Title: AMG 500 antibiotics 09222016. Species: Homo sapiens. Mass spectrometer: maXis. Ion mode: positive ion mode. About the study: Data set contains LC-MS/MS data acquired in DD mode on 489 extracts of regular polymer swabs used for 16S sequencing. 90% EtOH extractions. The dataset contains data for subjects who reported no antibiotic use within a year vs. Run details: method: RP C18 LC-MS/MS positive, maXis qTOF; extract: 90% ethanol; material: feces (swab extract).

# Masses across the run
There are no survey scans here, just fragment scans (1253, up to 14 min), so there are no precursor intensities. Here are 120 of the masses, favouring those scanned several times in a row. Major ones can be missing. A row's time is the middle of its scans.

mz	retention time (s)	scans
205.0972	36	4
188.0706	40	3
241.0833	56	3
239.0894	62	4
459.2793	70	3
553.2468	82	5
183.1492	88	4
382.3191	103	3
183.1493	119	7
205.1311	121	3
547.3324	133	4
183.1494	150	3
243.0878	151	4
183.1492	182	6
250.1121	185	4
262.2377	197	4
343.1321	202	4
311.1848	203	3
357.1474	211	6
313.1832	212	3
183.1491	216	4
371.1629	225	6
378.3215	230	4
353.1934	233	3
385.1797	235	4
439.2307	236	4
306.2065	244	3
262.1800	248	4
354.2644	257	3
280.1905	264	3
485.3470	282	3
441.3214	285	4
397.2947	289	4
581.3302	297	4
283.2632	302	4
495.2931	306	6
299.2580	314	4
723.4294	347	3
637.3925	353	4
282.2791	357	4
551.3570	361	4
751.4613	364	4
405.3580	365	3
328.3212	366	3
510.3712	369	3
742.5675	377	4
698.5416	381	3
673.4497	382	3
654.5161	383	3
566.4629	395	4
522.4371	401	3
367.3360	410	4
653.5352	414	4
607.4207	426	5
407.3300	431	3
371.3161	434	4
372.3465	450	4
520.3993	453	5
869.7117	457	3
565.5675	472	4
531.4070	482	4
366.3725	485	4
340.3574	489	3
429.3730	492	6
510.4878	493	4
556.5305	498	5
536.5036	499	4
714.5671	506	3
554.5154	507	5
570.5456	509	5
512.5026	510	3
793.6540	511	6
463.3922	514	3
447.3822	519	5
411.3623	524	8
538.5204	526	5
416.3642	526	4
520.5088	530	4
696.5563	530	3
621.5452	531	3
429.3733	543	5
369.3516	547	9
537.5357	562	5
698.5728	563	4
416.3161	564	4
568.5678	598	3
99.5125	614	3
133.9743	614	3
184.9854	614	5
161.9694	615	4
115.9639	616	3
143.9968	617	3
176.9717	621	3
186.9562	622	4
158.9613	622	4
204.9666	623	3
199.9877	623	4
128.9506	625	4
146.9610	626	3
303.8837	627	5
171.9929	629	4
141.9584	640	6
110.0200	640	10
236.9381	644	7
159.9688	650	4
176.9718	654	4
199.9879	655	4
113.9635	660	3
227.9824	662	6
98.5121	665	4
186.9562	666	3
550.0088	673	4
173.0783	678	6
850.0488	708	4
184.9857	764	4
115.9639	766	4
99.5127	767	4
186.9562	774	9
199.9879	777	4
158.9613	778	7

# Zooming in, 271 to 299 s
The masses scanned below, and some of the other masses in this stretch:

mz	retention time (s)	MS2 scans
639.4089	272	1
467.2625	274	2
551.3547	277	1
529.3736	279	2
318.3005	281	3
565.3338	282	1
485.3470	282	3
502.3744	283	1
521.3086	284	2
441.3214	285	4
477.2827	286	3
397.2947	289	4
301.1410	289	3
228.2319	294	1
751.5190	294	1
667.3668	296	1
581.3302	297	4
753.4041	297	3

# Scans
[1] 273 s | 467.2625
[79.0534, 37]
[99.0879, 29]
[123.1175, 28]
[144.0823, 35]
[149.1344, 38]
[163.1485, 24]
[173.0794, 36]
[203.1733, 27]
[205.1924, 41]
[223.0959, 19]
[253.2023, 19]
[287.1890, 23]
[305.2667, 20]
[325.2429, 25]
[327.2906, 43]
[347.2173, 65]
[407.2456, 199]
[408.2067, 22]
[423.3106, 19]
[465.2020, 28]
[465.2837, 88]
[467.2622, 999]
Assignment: Ion formula probably C23H40NaO8+. This scan alone may not settle the call.

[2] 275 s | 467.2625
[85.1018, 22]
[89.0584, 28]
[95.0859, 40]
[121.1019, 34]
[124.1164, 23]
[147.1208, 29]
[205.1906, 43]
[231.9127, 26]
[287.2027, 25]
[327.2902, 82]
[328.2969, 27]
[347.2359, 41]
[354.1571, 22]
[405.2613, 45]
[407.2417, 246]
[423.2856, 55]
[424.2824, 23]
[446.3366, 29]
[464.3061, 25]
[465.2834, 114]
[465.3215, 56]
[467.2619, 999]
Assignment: Ion formula C23H40NaO8+; adduct and structure open. This scan alone may not settle the call.

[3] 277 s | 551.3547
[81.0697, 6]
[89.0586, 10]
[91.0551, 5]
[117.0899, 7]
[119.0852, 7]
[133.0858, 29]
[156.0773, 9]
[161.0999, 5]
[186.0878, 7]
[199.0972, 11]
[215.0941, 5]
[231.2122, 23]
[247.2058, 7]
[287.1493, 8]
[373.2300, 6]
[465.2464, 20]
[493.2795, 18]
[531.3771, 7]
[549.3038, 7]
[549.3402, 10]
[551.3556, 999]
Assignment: Ion formula probably C31H51O8+. This scan alone may not settle the call.
Fragment ions: 81.0697 C6H9+; 117.0899 C6H13O2+; 119.0852 C9H11+; 247.2058 C17H27O+; 287.1493 C14H23O6+; 465.2464 C25H37O8+ loss of C6H14; 493.2795 C27H41O8+ loss of C4H10; 551.3556 C31H51O8+ (precursor)

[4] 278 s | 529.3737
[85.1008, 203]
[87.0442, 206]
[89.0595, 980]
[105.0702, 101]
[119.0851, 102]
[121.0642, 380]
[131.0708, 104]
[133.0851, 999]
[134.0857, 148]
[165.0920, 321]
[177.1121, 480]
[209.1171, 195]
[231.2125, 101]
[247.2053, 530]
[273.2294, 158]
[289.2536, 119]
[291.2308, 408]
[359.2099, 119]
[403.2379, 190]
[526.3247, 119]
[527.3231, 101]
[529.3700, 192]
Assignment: C29H53O8+; most likely C29H52O8 as [M+H]+. No structure assigned.
Fragment ions: 85.1008 C6H13+; 87.0442 C4H7O2+; 105.0702 C8H9+; 119.0851 C9H11+; 121.0642 C8H9O+; 131.0708 C6H11O3+; 209.1171 C12H17O3+; 247.2053 C17H27O+; 291.2308 C19H31O2+; 529.3700 C29H53O8+ (precursor)
Candidates for C29H52O8 [M+H]+, with the chance of each: 0.22 CCCCCCCCCc1ccc(OCCOCCOCCOCCOCCOCCOCCO)cc1; 0.15 CCCCCCC(C)(C)c1ccc(OCCOCCOCCOCCOCCOCCOCCO)cc1; 0.63 not listed

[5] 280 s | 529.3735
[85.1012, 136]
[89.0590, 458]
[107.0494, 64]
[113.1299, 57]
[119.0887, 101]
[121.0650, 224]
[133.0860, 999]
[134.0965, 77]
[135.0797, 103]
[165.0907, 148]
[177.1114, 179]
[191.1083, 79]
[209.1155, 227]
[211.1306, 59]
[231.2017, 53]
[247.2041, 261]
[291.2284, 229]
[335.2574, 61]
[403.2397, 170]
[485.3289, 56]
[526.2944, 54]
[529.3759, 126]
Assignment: C29H53O8+; most likely C29H52O8 as [M+H]+. No structure assigned. Class: Phenol ethers.
Fragment ions: 85.1012 C6H13+; 107.0494 C7H7O+; 121.0650 C8H9O+; 135.0797 C9H11O+; 165.0907 C10H13O2+; 209.1155 C12H17O3+; 247.2041 C17H27O+; 335.2574 C21H35O3+; 529.3759 C29H53O8+ (precursor)
Candidates for C29H52O8 [M+H]+, with the chance of each: 0.38 CCCCCCCCCc1ccc(OCCOCCOCCOCCOCCOCCOCCO)cc1; 0.09 CC(C)CCCCCCc1ccc(OCCOCCOCCOCCOCCOCCOCCO)cc1; 0.05 CCCCCCC(C)(C)c1ccc(OCCOCCOCCOCCOCCOCCOCCO)cc1; 0.48 not listed

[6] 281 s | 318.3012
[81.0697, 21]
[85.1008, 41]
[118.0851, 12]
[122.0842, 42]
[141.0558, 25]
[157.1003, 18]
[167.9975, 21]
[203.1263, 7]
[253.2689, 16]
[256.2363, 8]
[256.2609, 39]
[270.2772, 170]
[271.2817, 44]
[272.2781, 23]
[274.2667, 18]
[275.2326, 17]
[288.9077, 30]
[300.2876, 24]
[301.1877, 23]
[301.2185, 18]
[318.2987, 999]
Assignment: Ion formula probably C18H40NO3+.

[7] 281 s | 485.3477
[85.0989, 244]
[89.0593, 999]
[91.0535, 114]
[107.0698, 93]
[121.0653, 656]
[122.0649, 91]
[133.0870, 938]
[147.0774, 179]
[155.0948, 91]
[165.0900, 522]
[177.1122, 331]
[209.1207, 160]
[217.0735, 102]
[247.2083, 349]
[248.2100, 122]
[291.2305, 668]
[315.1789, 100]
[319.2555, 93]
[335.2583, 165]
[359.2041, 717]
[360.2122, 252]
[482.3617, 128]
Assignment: [M+H]+ of C27H48O7; a weak lead is CCCCCCCCCc1ccc(OCCOCCOCCOCCOCCOCCO)cc1 or something close to it. Class: Benzene and substituted derivatives.
Fragment ions: 91.0535 C7H7+; 107.0698 C4H11O3+; 121.0653 C8H9O+; 165.0900 C10H13O2+; 291.2305 C19H31O2+; 315.1789 C16H27O6+; 335.2583 C21H35O3+; 359.2041 C18H31O7+
Candidates for C27H48O7 [M+H]+, with the chance of each: 0.12 CCCCCCCCCc1ccc(OCCOCCOCCOCCOCCOCCO)cc1; 0.12 CCCCCCC(C)(C)c1ccc(OCCOCCOCCOCCOCCOCCO)cc1; 0.76 not listed

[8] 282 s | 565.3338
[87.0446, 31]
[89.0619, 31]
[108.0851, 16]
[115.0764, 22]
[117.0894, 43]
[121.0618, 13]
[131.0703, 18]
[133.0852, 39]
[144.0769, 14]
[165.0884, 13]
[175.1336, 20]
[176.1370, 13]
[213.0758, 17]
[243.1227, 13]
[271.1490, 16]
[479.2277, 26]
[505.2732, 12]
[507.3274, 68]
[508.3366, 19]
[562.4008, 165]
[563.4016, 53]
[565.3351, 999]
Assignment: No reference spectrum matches. No confident formula. By mass alone: 131.0703 C6H11O3+, 87.0446 C4H7O2+.

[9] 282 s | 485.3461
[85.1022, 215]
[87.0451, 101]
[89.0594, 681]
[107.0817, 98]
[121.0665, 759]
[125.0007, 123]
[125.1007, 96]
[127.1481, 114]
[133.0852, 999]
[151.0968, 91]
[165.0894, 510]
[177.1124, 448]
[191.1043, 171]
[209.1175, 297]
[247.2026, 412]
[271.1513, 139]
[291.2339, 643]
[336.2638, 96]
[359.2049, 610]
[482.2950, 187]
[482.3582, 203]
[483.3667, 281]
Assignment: Ion formula probably C27H49O7+. This scan alone may not settle the call.

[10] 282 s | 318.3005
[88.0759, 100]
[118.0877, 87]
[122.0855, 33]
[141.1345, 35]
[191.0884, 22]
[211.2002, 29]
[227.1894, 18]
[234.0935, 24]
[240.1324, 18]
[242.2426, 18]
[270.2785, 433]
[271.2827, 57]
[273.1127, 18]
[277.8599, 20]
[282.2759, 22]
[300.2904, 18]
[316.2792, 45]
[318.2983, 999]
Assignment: Ion formula probably C18H40NO3+. This scan alone may not settle the call.
Fragment ions: 88.0759 C4H10NO+; 270.2785 C17H36NO+ loss of CH4O2; 300.2904 C18H38NO2+ loss of H2O; 318.2983 C18H40NO3+ (precursor)

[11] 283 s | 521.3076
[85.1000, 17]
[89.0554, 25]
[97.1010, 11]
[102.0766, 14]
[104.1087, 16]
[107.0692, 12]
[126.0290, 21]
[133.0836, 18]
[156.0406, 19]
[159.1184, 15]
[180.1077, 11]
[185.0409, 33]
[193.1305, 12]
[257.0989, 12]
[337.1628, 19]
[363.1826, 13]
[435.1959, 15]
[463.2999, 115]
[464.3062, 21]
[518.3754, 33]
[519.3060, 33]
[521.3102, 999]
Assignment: Ion formula probably C27H46NaO8+.
Fragment ions: 85.1000 C6H13+; 97.1010 C7H13+; 107.0692 C4H11O3+; 156.0406 C7H8O4+•; 185.0409 C6H10NaO5+; 257.0989 C10H18NaO6+; 435.1959 C21H32NaO8+ loss of C6H14; 463.2999 C25H44NaO6+ loss of C2H2O2; 521.3102 C27H46NaO8+ (precursor)

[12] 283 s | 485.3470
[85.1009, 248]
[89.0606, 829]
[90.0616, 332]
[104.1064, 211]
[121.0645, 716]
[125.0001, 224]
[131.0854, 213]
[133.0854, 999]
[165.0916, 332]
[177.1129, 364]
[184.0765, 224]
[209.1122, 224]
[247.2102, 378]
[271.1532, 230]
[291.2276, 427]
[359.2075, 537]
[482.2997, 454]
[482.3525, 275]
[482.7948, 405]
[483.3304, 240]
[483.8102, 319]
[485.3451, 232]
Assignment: C27H49O7+; most likely C27H48O7 as [M+H]+. No structure assigned.

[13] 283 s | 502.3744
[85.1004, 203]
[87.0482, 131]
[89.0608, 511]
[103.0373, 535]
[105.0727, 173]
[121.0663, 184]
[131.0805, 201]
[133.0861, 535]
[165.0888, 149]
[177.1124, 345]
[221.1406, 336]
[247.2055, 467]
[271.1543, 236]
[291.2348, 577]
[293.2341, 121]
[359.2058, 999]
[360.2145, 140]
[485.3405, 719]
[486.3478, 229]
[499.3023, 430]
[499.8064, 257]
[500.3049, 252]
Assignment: Appears at about the same time as scan 7, and the two masses fit one molecule, C27H48O7, as [M+H]+ there and [M+NH4]+ here. That would make the ion C27H52NO7+.

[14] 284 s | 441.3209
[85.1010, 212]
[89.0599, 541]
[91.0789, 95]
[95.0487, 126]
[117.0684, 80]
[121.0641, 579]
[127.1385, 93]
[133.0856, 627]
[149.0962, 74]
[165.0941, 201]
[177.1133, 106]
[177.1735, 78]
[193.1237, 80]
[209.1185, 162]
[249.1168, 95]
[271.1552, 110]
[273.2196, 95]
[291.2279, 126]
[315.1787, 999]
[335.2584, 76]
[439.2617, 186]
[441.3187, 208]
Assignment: C25H45O6+; most likely C25H44O6 as [M+H]+. No structure assigned. Class: Phenol ethers.
Fragment ions: 85.1010 C6H13+; 95.0487 C6H7O+; 121.0641 C8H9O+; 149.0962 C10H13O+; 315.1787 C16H27O6+; 335.2584 C21H35O3+; 441.3187 C25H45O6+ (precursor)
Candidates for C25H44O6 [M+H]+, with the chance of each: 0.38 CCCCCCCCCc1ccc(OCCOCCOCCOCCOCCO)cc1; 0.05 CC(C)CCCCCCc1ccc(OCCOCCOCCOCCOCCO)cc1; 0.03 CCCCCCCCCc1ccccc1OCCOCCOCCOCCOCCO; 0.03 CCCCCCCCCOCCOCCOCCOCCOCCOc1ccccc1; 0.03 CCCCCCC(C)(C)c1ccc(OCCOCCOCCOCCOCCO)cc1; 0.48 not listed

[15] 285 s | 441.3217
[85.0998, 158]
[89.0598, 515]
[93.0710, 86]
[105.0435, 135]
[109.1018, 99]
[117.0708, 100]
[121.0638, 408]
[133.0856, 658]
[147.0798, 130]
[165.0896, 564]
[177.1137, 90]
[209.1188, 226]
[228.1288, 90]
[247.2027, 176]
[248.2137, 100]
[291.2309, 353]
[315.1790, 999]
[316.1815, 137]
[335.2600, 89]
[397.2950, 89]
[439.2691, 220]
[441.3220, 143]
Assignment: C25H45O6+; most likely C25H44O6 as [M+H]+. No structure assigned. Class: Benzene and substituted derivatives.
Fragment ions: 109.1018 C8H13+; 121.0638 C8H9O+; 147.0798 C10H11O+; 165.0896 C10H13O2+; 248.2137 C17H28O+•; 291.2309 C19H31O2+; 315.1790 C16H27O6+; 397.2950 C23H41O5+ loss of C2H4O; 441.3220 C25H45O6+ (precursor)
Candidates for C25H44O6 [M+H]+, with the chance of each: 0.23 CCCCCCC(C)(C)c1ccc(OCCOCCOCCOCCOCCO)cc1; 0.22 CCCCCCCCCc1ccc(OCCOCCOCCOCCOCCO)cc1; 0.55 not listed

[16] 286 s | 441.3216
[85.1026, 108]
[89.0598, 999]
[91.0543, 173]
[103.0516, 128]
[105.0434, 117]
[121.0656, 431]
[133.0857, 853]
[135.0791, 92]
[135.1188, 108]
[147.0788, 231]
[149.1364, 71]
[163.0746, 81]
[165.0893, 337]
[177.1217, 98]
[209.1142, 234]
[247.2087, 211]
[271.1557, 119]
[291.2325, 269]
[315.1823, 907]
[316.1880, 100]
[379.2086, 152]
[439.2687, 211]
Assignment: Ion formula probably C25H45O6+. This scan alone may not settle the call.

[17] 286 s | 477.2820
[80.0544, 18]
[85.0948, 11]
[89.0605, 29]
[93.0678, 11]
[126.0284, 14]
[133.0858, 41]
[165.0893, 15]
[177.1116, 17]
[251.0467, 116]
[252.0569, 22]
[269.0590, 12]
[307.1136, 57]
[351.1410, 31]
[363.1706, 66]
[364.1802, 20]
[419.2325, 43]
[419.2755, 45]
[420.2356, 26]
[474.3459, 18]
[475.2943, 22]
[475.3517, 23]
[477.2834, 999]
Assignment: Ion formula probably C25H42NaO7+.

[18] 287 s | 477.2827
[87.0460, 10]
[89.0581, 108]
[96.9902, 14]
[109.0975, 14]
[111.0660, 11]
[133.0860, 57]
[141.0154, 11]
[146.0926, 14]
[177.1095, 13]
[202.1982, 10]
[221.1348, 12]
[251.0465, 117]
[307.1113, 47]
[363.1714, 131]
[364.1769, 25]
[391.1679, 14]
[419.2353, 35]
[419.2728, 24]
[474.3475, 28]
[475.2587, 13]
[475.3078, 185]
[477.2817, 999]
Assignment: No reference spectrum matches. No confident formula. By mass alone: 133.0860 C6H13O3+, 111.0660 C4H7N4+.

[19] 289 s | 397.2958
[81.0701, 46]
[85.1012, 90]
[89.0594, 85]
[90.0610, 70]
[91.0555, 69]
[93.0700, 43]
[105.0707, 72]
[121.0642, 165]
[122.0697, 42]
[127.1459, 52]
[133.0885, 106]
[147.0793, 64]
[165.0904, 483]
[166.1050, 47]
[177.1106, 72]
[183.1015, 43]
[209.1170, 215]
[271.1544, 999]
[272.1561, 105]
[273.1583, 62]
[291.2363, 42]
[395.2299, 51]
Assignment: [M+H]+ of C23H40O5; a weak lead is CCCCCCC(C)(C)c1ccc(OCCOCCOCCOCCO)cc1 or something close to it.
Fragment ions: 81.0701 C6H9+; 85.1012 C6H13+; 93.0700 C7H9+; 121.0642 C8H9O+; 147.0793 C10H11O+; 165.0904 C10H13O2+; 183.1015 C10H15O3+; 209.1170 C12H17O3+; 271.1544 C14H23O5+
Candidates for C23H40O5 [M+H]+, with the chance of each: 0.38 CCCCCCC(C)(C)c1ccc(OCCOCCOCCOCCO)cc1; 0.05 CCCC(C)(CC(C)C)c1ccc(OCCOCCOCCOCCO)cc1; 0.04 CCC(C)CCC(CC)c1ccc(OCCOCCOCCOCCO)cc1; 0.53 not listed

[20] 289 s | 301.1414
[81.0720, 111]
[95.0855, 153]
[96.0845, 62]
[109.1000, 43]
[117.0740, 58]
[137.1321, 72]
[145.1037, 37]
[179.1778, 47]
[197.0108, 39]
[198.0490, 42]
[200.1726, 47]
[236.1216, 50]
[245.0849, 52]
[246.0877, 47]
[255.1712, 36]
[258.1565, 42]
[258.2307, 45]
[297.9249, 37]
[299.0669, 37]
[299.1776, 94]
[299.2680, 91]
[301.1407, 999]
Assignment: Ion formula probably C16H22NaO4+. This scan alone may not settle the call.

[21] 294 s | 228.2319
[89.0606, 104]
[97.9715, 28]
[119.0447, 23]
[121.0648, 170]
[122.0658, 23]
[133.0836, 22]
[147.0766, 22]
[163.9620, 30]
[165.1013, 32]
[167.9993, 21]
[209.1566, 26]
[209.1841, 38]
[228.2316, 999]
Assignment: Ion formula probably C14H30NO+. This scan alone may not settle the call.

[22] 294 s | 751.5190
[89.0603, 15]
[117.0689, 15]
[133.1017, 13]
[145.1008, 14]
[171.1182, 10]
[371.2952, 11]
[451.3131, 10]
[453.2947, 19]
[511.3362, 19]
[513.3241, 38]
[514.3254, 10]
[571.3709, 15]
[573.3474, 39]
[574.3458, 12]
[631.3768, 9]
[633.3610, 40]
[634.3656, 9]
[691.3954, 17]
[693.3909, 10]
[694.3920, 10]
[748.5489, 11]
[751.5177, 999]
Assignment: Ion formula C37H76NaO13+; adduct and structure open. Another ion of the same compound would help confirm this.

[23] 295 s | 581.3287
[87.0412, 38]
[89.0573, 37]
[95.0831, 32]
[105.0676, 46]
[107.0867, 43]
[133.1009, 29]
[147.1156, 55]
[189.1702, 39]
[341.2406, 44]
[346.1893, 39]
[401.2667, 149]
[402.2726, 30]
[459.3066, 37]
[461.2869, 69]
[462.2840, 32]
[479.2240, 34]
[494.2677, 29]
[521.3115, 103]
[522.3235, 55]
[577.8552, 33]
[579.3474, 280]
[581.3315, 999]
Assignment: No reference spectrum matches. No confident formula. Precursor loses C6H12O6 to 401.2667. By mass alone: 147.1156 C11H15+, 133.1009 C10H13+.

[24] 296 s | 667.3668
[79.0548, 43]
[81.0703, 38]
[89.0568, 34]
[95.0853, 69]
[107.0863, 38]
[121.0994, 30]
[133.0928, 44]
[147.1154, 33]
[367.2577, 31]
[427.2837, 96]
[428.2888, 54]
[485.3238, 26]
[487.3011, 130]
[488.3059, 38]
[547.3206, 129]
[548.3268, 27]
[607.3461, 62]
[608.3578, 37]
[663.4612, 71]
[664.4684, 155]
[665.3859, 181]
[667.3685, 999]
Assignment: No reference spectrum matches. No confident formula. Precursor loses C2H4O2 to 607.3461, C6H12O6 to 487.3011. By mass alone: 95.0853 C7H11+, 81.0703 C6H9+, 79.0548 C6H7+.

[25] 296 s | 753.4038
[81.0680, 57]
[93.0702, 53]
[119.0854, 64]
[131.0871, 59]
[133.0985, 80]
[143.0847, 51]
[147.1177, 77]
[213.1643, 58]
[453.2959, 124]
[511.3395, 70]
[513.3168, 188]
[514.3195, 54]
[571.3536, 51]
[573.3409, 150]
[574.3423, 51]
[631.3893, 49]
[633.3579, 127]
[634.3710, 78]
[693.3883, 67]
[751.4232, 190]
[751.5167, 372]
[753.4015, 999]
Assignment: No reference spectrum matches. No confident formula. Precursor loses C6H12O6 to 573.3409. By mass alone: 143.0847 C11H11+, 119.0854 C9H11+, 93.0702 C7H9+.

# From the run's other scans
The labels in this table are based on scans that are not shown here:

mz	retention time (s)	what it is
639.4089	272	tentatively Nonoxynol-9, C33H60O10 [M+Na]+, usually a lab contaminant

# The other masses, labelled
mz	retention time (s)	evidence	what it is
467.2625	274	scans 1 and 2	tentatively C23H40NaO8+
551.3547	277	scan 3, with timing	tentatively C31H51O8+, though it may just be [M+Na]+ of the molecule that gives 529.3736 (C29H52O8)
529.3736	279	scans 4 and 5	probably C29H52O8 [M+H]+
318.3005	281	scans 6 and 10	tentatively C18H40NO3+
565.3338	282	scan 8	unassigned
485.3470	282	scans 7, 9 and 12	tentatively CCCCCCCCCc1ccc(OCCOCCOCCOCCOCCOCCO)cc1 or an isomer, C27H48O7 [M+H]+, usually a lab contaminant
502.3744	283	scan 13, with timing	probably [M+NH4]+ of the molecule that gives 485.3470 (tentatively CCCCCCCCCc1ccc(OCCOCCOCCOCCOCCOCCO)cc1 or an isomer), usually a lab contaminant
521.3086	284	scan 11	tentatively C27H46NaO8+
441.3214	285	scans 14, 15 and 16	probably C25H44O6 [M+H]+
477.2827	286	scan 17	tentatively C25H42NaO7+
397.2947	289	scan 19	tentatively CCCCCCC(C)(C)c1ccc(OCCOCCOCCOCCO)cc1 or an isomer, C23H40O5 [M+H]+, usually a lab contaminant
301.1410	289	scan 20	tentatively C16H22NaO4+
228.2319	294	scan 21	tentatively C14H30NO+
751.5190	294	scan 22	probably C37H76NaO13+
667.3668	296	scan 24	unassigned
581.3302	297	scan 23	unassigned
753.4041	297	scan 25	unassigned

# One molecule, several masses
- At 282 s, 2 masses probably come from one molecule, tentatively CCCCCCCCCc1ccc(OCCOCCOCCOCCOCCOCCO)cc1 or an isomer (C27H48O7), usually a lab contaminant: 485.3470 [M+H]+ and 502.3744 [M+NH4]+.